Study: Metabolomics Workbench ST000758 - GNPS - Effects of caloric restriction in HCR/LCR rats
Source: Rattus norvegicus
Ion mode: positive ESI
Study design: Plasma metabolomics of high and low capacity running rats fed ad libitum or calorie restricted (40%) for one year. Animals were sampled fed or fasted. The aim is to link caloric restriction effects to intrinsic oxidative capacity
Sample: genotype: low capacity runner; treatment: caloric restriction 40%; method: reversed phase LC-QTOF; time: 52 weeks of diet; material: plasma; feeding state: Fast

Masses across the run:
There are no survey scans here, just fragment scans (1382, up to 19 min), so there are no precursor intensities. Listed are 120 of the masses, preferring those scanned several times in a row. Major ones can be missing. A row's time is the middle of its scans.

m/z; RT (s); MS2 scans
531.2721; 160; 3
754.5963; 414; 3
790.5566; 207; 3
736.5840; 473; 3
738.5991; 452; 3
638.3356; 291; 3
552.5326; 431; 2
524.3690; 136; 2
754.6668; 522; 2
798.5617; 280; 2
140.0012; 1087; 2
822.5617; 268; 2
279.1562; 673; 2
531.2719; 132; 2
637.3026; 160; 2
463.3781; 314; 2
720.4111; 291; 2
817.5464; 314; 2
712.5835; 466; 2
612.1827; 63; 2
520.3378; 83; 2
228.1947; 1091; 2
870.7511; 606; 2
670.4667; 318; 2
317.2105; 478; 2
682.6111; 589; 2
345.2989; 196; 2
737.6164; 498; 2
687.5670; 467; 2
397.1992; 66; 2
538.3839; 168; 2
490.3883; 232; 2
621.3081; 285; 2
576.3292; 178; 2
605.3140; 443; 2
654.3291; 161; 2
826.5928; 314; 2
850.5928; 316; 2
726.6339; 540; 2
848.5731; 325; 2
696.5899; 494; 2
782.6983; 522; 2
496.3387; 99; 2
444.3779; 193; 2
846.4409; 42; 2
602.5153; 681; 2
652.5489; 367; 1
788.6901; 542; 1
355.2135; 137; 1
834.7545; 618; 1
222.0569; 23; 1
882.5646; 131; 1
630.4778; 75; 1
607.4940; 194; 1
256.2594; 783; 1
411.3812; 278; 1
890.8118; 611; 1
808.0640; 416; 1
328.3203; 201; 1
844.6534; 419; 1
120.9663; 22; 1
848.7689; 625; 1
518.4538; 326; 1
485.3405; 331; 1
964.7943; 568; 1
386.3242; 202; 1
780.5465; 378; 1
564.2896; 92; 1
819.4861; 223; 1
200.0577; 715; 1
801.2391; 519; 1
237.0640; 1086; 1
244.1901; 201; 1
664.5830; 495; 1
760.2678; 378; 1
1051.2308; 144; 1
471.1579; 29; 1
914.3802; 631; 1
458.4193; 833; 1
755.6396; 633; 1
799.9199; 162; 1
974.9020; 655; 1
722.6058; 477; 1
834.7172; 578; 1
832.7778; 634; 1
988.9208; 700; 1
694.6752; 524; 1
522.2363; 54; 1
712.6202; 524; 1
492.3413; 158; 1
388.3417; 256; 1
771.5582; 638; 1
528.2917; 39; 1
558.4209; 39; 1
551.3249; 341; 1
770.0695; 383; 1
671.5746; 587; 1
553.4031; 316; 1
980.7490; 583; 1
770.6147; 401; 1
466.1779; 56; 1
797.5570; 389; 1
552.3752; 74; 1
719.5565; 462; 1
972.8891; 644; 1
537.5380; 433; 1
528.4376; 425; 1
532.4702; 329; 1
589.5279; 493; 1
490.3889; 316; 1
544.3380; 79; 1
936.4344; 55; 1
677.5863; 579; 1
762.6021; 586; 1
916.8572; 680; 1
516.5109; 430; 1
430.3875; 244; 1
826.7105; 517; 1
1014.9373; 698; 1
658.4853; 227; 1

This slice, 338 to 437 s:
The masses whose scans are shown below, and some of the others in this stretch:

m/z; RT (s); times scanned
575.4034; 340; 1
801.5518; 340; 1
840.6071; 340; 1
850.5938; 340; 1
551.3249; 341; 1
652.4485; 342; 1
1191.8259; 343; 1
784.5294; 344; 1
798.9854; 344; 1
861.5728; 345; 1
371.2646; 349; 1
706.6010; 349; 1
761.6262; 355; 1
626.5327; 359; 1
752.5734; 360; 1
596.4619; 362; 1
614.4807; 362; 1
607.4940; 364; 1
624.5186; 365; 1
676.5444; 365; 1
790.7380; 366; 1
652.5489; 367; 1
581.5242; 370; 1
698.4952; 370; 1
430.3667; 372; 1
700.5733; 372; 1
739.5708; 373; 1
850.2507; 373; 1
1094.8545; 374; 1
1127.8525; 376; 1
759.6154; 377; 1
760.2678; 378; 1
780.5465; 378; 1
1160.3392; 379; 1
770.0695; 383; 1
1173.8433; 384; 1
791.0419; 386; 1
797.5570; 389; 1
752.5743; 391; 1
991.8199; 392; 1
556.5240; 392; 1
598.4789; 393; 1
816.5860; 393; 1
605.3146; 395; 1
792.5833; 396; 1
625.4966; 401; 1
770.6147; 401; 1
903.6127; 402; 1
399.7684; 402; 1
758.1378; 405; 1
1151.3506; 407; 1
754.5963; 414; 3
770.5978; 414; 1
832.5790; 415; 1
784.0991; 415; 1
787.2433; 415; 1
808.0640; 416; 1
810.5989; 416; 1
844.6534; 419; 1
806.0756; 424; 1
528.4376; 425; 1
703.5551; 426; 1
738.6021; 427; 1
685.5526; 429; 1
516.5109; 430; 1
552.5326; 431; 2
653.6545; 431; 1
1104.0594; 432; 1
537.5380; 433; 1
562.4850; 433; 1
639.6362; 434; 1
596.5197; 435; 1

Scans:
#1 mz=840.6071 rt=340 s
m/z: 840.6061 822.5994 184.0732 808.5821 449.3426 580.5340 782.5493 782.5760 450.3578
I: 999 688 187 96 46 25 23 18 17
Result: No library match. Formula: undetermined. Losses from the precursor: H2O to 822.5994, CH4O to 808.5821.

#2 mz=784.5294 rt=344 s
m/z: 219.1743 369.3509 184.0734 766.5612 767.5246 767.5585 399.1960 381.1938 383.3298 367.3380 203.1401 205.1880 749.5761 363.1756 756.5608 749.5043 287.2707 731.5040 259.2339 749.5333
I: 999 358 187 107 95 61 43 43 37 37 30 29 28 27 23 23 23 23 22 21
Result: Tentatively Irganox 3114, CC(C)(C)c1cc(Cn2c(=O)n(Cc3cc(C(C)(C)C)c(O)c(C(C)(C)C)c3)c(=O)n(Cc3cc(C(C)(C)C)c(O)c(C(C)(C)C)c3)c2=O)cc(C(C)(C)C)c1O (C48H69N3O6, [M+H]+). A better scan would help confirm this. Estimated probability 0.54.
Peak formulas, by exact mass: 219.1743 C15H23O+; 399.1960 C27H27O3+
Ranked candidates for C48H69N3O6 [M+H]+: Irganox 3114, CC(C)(C)c1cc(Cn2c(=O)n(Cc3cc(C(C)(C)C)c(O)c(C(C)(C)C)c3)c(=O)n(Cc3cc(C(C)(C)C)c(O)c(C(C)(C)C)c3)c2=O)cc(C(C)(C)C)c1O, p=54%; not listed, p=46%

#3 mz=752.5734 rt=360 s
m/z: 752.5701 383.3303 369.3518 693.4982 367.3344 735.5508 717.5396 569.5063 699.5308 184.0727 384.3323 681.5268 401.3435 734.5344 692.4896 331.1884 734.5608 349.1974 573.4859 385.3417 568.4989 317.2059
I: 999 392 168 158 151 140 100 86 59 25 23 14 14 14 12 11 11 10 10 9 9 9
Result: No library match. Formula: undetermined. Losses from the precursor: NH3 to 735.5508, H2O + NH3 to 717.5396.

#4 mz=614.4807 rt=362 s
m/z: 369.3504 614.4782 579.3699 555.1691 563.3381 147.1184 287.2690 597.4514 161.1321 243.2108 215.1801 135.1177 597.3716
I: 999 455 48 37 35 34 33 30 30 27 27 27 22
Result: Ion formula probably C38H64NO5+. A better scan would help confirm this. Estimated probability 0.85.
Peak formulas, by exact mass: 369.3504 C27H45+; 614.4782 precursor

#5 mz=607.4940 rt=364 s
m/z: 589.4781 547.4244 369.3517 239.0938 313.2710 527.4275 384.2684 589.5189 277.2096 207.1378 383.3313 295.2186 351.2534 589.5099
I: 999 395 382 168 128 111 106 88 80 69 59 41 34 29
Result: Composition C37H67O6+; not identified further. A better scan would help confirm this.

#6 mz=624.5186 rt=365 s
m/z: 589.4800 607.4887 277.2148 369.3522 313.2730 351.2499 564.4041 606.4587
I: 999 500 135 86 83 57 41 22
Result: Ion formula probably C37H70NO6+. This ion alone may not settle the call. Estimated probability 0.82.
Peak formulas, by exact mass: 277.2148 C18H29O2+; 313.2730 C19H37O3+; 589.4800 C37H65O5+

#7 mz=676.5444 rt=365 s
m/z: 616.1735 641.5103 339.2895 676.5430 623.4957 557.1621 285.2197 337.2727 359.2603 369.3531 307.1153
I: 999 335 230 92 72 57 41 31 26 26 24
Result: Ion formula probably C41H74NO6+.

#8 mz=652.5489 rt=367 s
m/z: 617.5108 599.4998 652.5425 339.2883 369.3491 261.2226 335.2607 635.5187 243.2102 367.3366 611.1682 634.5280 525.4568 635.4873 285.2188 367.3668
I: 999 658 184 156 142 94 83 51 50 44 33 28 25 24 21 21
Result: Ion formula probably C39H74NO6+.
Peak formulas, by exact mass: 243.2102 C18H27+; 261.2226 C18H29O+; 335.2607 C21H35O3+; 339.2883 C21H39O3+; 599.4998 C39H67O4+; 617.5108 C39H69O5+

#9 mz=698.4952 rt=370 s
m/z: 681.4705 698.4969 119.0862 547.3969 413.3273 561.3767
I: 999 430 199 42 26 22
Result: Ion formula probably C42H68NO7+. Estimated probability 0.58.
Peak formulas, by exact mass: 119.0862 C9H11+; 547.3969 C33H55O6+; 681.4705 C42H65O7+; 698.4969 precursor
Ranked candidates for C42H64O7 [M+NH4]+: CCCCCCCCCCCCCCCCCC(=O)OCC(O)C1OC(c2ccc(C)c(C)c2)OC2COC(c3ccc(C)c(C)c3)OC21, p=14%; not listed, p=86%

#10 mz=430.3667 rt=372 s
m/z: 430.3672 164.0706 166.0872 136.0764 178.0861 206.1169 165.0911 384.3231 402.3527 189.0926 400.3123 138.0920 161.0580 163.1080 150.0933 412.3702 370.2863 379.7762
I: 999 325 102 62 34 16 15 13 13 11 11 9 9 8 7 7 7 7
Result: Ion formula probably C28H48NO2+. Estimated probability 0.84.
Peak formulas, by exact mass: 136.0764 C8H10NO+; 164.0706 C9H10NO2+; 165.0911 C10H13O2+; 166.0872 C9H12NO2+; 178.0861 C10H12NO2+; 206.1169 C12H16NO2+; 430.3672 precursor

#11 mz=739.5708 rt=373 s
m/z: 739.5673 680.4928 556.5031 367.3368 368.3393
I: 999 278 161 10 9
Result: Ion formula probably C40H81N2NaO6P+.

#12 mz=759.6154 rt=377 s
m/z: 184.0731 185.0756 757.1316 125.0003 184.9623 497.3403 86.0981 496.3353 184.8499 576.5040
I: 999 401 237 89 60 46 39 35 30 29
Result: Ion formula probably C42H85N3O6P+. The selected precursor is its M+1 isotope peak. Estimated probability 0.53.

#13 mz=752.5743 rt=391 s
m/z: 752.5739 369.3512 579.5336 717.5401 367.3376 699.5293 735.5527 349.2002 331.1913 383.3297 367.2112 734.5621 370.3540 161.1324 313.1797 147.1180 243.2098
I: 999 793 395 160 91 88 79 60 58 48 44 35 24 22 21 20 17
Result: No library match. Tentative formulas, best first: C42H78N3O8+, score 0.37. Losses from the precursor: H2O + NH3 to 717.5401.

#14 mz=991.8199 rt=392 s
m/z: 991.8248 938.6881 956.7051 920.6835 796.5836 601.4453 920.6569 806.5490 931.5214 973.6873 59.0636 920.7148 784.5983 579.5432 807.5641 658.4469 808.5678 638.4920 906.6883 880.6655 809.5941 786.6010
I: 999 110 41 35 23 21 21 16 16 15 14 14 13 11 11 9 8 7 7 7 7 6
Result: Ion formula probably C59H111N2O9+. This ion alone may not settle the call.

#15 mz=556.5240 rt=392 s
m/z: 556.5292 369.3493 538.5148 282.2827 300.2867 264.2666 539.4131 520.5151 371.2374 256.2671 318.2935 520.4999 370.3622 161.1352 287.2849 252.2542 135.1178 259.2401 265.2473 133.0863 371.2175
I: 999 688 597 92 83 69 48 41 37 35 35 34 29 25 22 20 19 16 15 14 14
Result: Ion formula probably C34H70NO4+. The call may need more than this one scan.

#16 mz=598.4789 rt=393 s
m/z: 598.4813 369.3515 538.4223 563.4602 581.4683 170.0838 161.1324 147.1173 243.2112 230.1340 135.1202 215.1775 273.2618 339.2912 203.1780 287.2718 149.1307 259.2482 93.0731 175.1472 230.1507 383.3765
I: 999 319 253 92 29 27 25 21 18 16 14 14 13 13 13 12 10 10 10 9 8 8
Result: C38H64NO4+; most likely C38H63NO4 as [M+H]+. No structure assigned. Estimated probability 0.81.
Peak formulas, by exact mass: 147.1173 C11H15+; 161.1324 C12H17+; 243.2112 C18H27+; 339.2912 C21H39O3+; 369.3515 C27H45+; 538.4223 C35H56NO3+; 598.4813 precursor

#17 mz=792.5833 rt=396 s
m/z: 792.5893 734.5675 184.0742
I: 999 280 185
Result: C46H83NO7P+; most likely C46H82NO7P as [M+H]+. No structure assigned. Estimated probability 0.77.
Peak formulas, by exact mass: 184.0742 C5H15NO4P+; 792.5893 precursor

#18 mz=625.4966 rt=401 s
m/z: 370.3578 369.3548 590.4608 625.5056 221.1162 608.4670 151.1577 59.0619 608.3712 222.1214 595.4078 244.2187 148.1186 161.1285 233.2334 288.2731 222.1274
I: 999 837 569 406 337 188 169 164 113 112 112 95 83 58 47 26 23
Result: Ion formula probably C40H66NO4+. The selected precursor is its M+1 isotope peak. Estimated probability 0.64.

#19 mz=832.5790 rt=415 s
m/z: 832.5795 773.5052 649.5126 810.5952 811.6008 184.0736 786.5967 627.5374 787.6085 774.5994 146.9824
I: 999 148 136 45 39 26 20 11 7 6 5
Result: C46H84NNaO8P+; most likely C46H84NO8P as [M+Na]+. No structure assigned. Estimated probability 0.75. Class: Glycerophospholipids. A better scan would help confirm this.
Peak formulas, by exact mass: 773.5052 C43H75NaO8P+; 832.5795 precursor

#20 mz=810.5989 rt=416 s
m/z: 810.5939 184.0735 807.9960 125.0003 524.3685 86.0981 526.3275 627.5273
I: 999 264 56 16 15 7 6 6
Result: Comes out with scan 19, and together they fit one molecule, C46H84NO8P, as [M+Na]+ there and [M+H]+ here. Level 3: PC 38:4 | C46H84NO8P | [M+H]+.
Peak formulas, by exact mass: 125.0003 C2H6O4P+; 184.0735 C5H15NO4P+; 524.3685 C26H55NO7P+; 810.5939 precursor

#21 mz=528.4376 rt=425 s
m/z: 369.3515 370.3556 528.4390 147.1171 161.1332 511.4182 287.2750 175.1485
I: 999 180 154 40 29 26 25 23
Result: Ion formula probably C34H58NO3+. Estimated probability 0.54.
Peak formulas, by exact mass: 369.3515 C27H45+; 528.4390 precursor

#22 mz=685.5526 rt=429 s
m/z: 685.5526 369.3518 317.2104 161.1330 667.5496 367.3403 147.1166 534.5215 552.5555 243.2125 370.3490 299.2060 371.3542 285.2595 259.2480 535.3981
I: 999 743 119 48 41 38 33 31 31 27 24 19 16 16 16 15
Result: Ion formula probably C47H73O3+. Estimated probability 0.57.
Peak formulas, by exact mass: 147.1166 C11H15+; 161.1330 C12H17+; 317.2104 C20H29O3+; 369.3518 C27H45+; 667.5496 C47H71O2+; 685.5526 precursor
Ranked candidates: CCCCCC(O)C=CC1C(=O)C=CC1CC=CCCCC(=O)OC1CCC2(C)C(=CCC3C2CCC2(C)C(C(C)CCCC(C)C)CCC32)C1 as [M+H-H2O]+, p=12%; CCCCCC=CC=C1C(=O)C=CC1CC=CCCCC(=O)OC1CCC2(C)C(=CCC3C2CCC2(C)C(C(C)CCCC(C)C)CCC32)C1 as [M+H]+ (in silico), p=5%; CCCCCC(O)C=CC1C(O)CC(=O)C1CC=CCCCC(=O)OC1CCC2(C)C(=CCC3C2CCC2(C)C(C(C)CCCC(C)C)CCC32)C1 as [M+H-2H2O]+, p=5%; not listed, p=78%

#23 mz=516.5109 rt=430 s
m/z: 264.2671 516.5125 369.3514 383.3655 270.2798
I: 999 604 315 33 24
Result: Ion formula probably C35H66NO+. Estimated probability 0.62.
Peak formulas, by exact mass: 264.2671 C18H34N+; 516.5125 precursor

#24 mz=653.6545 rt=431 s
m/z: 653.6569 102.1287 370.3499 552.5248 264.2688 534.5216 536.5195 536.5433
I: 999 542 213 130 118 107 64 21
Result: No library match. Tentative formulas, best first: C41H85N2O3+, score 0.27. Low-mass fragments fit 102.1287 C6H16N+.

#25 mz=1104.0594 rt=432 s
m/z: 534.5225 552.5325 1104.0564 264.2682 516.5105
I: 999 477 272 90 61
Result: Ion formula probably C70H139N2O6+. Some main peaks are unassigned, so the spectrum may be mixed.

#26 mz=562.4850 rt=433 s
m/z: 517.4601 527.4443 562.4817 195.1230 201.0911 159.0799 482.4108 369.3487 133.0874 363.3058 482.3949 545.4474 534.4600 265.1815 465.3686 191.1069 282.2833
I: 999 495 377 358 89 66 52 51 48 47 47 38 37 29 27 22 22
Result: Ion formula probably C35H64NO4+. Estimated probability 0.76.
Peak formulas, by exact mass: 159.0799 C11H11O+; 201.0911 C13H13O2+; 517.4601 C34H61O3+; 527.4443 C35H59O3+; 562.4817 precursor
Ranked candidates for C35H60O4 [M+NH4]+: CC(C)CCCC1(C)C(CCC(C)C)CC2(CCC(C)C)C(=O)C1(C(=O)C(C)C)C(=O)C(CCC(C)C)=C2O, p=17%; not listed, p=83%

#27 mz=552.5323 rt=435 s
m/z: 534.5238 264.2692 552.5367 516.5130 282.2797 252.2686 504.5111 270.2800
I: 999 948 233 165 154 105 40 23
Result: [M+H]+ of Cer 18:1;O2/17:0, C35H69NO3 (rule-based lipid annotation).
Peak formulas, by exact mass: 252.2686 C17H34N+; 264.2692 C18H34N+; 282.2797 C18H36NO+; 504.5111 C34H66NO+; 516.5130 C35H66NO+; 534.5238 C35H68NO2+; 552.5367 precursor

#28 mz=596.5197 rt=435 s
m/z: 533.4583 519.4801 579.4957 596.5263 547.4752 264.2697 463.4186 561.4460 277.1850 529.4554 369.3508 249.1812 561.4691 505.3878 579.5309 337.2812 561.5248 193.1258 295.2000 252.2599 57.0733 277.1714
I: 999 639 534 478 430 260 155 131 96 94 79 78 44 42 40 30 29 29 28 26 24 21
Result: Ion formula probably C36H70NO5+. Estimated probability 0.81.
Peak formulas, by exact mass: 264.2697 C18H34N+; 519.4801 C34H63O3+; 533.4583 C34H61O4+; 547.4752 C35H63O4+; 579.4957 C36H67O5+; 596.5263 precursor

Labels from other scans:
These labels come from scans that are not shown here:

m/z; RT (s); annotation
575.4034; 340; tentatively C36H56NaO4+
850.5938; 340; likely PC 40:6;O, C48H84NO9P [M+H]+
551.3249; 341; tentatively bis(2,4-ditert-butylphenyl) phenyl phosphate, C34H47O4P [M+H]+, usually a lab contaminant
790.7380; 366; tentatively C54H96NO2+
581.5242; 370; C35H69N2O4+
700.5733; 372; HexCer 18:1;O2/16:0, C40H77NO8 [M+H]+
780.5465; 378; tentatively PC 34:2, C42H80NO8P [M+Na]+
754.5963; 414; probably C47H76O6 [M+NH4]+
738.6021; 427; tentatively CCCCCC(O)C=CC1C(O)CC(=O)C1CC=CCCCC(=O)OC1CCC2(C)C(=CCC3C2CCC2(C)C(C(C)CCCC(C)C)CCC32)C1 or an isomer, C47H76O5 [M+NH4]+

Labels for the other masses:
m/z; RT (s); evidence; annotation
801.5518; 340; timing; probably [M+NH4]+ of the molecule that gives 784.5294 (tentatively Irganox 3114), usually a lab contaminant
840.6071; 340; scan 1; not assigned
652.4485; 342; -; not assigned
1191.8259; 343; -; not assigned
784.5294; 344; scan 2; tentatively Irganox 3114, C48H69N3O6 [M+H]+, usually a lab contaminant
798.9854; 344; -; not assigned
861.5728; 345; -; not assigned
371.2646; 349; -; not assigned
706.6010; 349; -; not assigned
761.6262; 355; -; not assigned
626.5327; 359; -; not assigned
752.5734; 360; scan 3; not assigned
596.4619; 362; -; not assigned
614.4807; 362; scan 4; tentatively C38H64NO5+
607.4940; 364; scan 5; probably C37H67O6+
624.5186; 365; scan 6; tentatively C37H70NO6+
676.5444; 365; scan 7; tentatively C41H74NO6+
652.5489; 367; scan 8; tentatively C39H74NO6+
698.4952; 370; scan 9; tentatively C42H68NO7+
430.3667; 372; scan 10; tentatively C28H48NO2+
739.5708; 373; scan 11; tentatively C40H81N2NaO6P+
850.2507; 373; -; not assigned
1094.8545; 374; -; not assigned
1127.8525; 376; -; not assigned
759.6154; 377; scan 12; perhaps an isotope peak of C42H85N3O6P+
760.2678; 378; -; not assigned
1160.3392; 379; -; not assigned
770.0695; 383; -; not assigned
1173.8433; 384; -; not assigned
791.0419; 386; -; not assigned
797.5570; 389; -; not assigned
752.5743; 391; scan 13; not assigned
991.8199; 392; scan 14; tentatively C59H111N2O9+
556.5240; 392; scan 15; tentatively C34H70NO4+
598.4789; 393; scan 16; probably C38H63NO4 [M+H]+
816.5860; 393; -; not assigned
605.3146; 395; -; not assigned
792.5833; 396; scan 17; probably C46H82NO7P [M+H]+
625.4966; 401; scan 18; perhaps an isotope peak of C40H66NO4+
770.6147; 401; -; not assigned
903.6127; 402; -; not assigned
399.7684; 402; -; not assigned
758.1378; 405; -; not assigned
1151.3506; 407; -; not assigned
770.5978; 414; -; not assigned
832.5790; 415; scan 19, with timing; probably [M+Na]+ of the molecule that gives 810.5989 (PC 38:4)
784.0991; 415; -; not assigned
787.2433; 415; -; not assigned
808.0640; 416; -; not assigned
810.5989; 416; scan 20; PC 38:4, C46H84NO8P [M+H]+
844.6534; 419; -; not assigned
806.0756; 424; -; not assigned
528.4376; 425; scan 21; tentatively C34H58NO3+
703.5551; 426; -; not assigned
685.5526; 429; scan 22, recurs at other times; tentatively C47H73O3+ (perhaps background, or a peak's tail)
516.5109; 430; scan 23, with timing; probably [M+H-2H2O]+ of the molecule that gives 552.5326 (Cer 18:1;O2/17:0)
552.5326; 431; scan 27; Cer 18:1;O2/17:0, C35H69NO3 [M+H]+
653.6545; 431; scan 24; not assigned
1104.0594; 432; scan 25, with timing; probably [2M+H]+ of the molecule that gives 552.5326 (Cer 18:1;O2/17:0)
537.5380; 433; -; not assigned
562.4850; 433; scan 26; tentatively C35H64NO4+
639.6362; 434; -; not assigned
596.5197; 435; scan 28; tentatively C36H70NO5+

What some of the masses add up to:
- At 344 s, 2 masses probably come from one molecule, tentatively Irganox 3114 (C48H69N3O6), usually a lab contaminant: 784.5294 [M+H]+ and 801.5518 [M+NH4]+.
- At 416 s, 2 masses probably come from one molecule, PC 38:4 (C46H84NO8P): 810.5989 [M+H]+ and 832.5790 [M+Na]+.
- At 431 s, 3 masses probably come from one molecule, Cer 18:1;O2/17:0 (C35H69NO3): 552.5326 [M+H]+, 516.5109 [M+H-2H2O]+ and 1104.0594 [2M+H]+.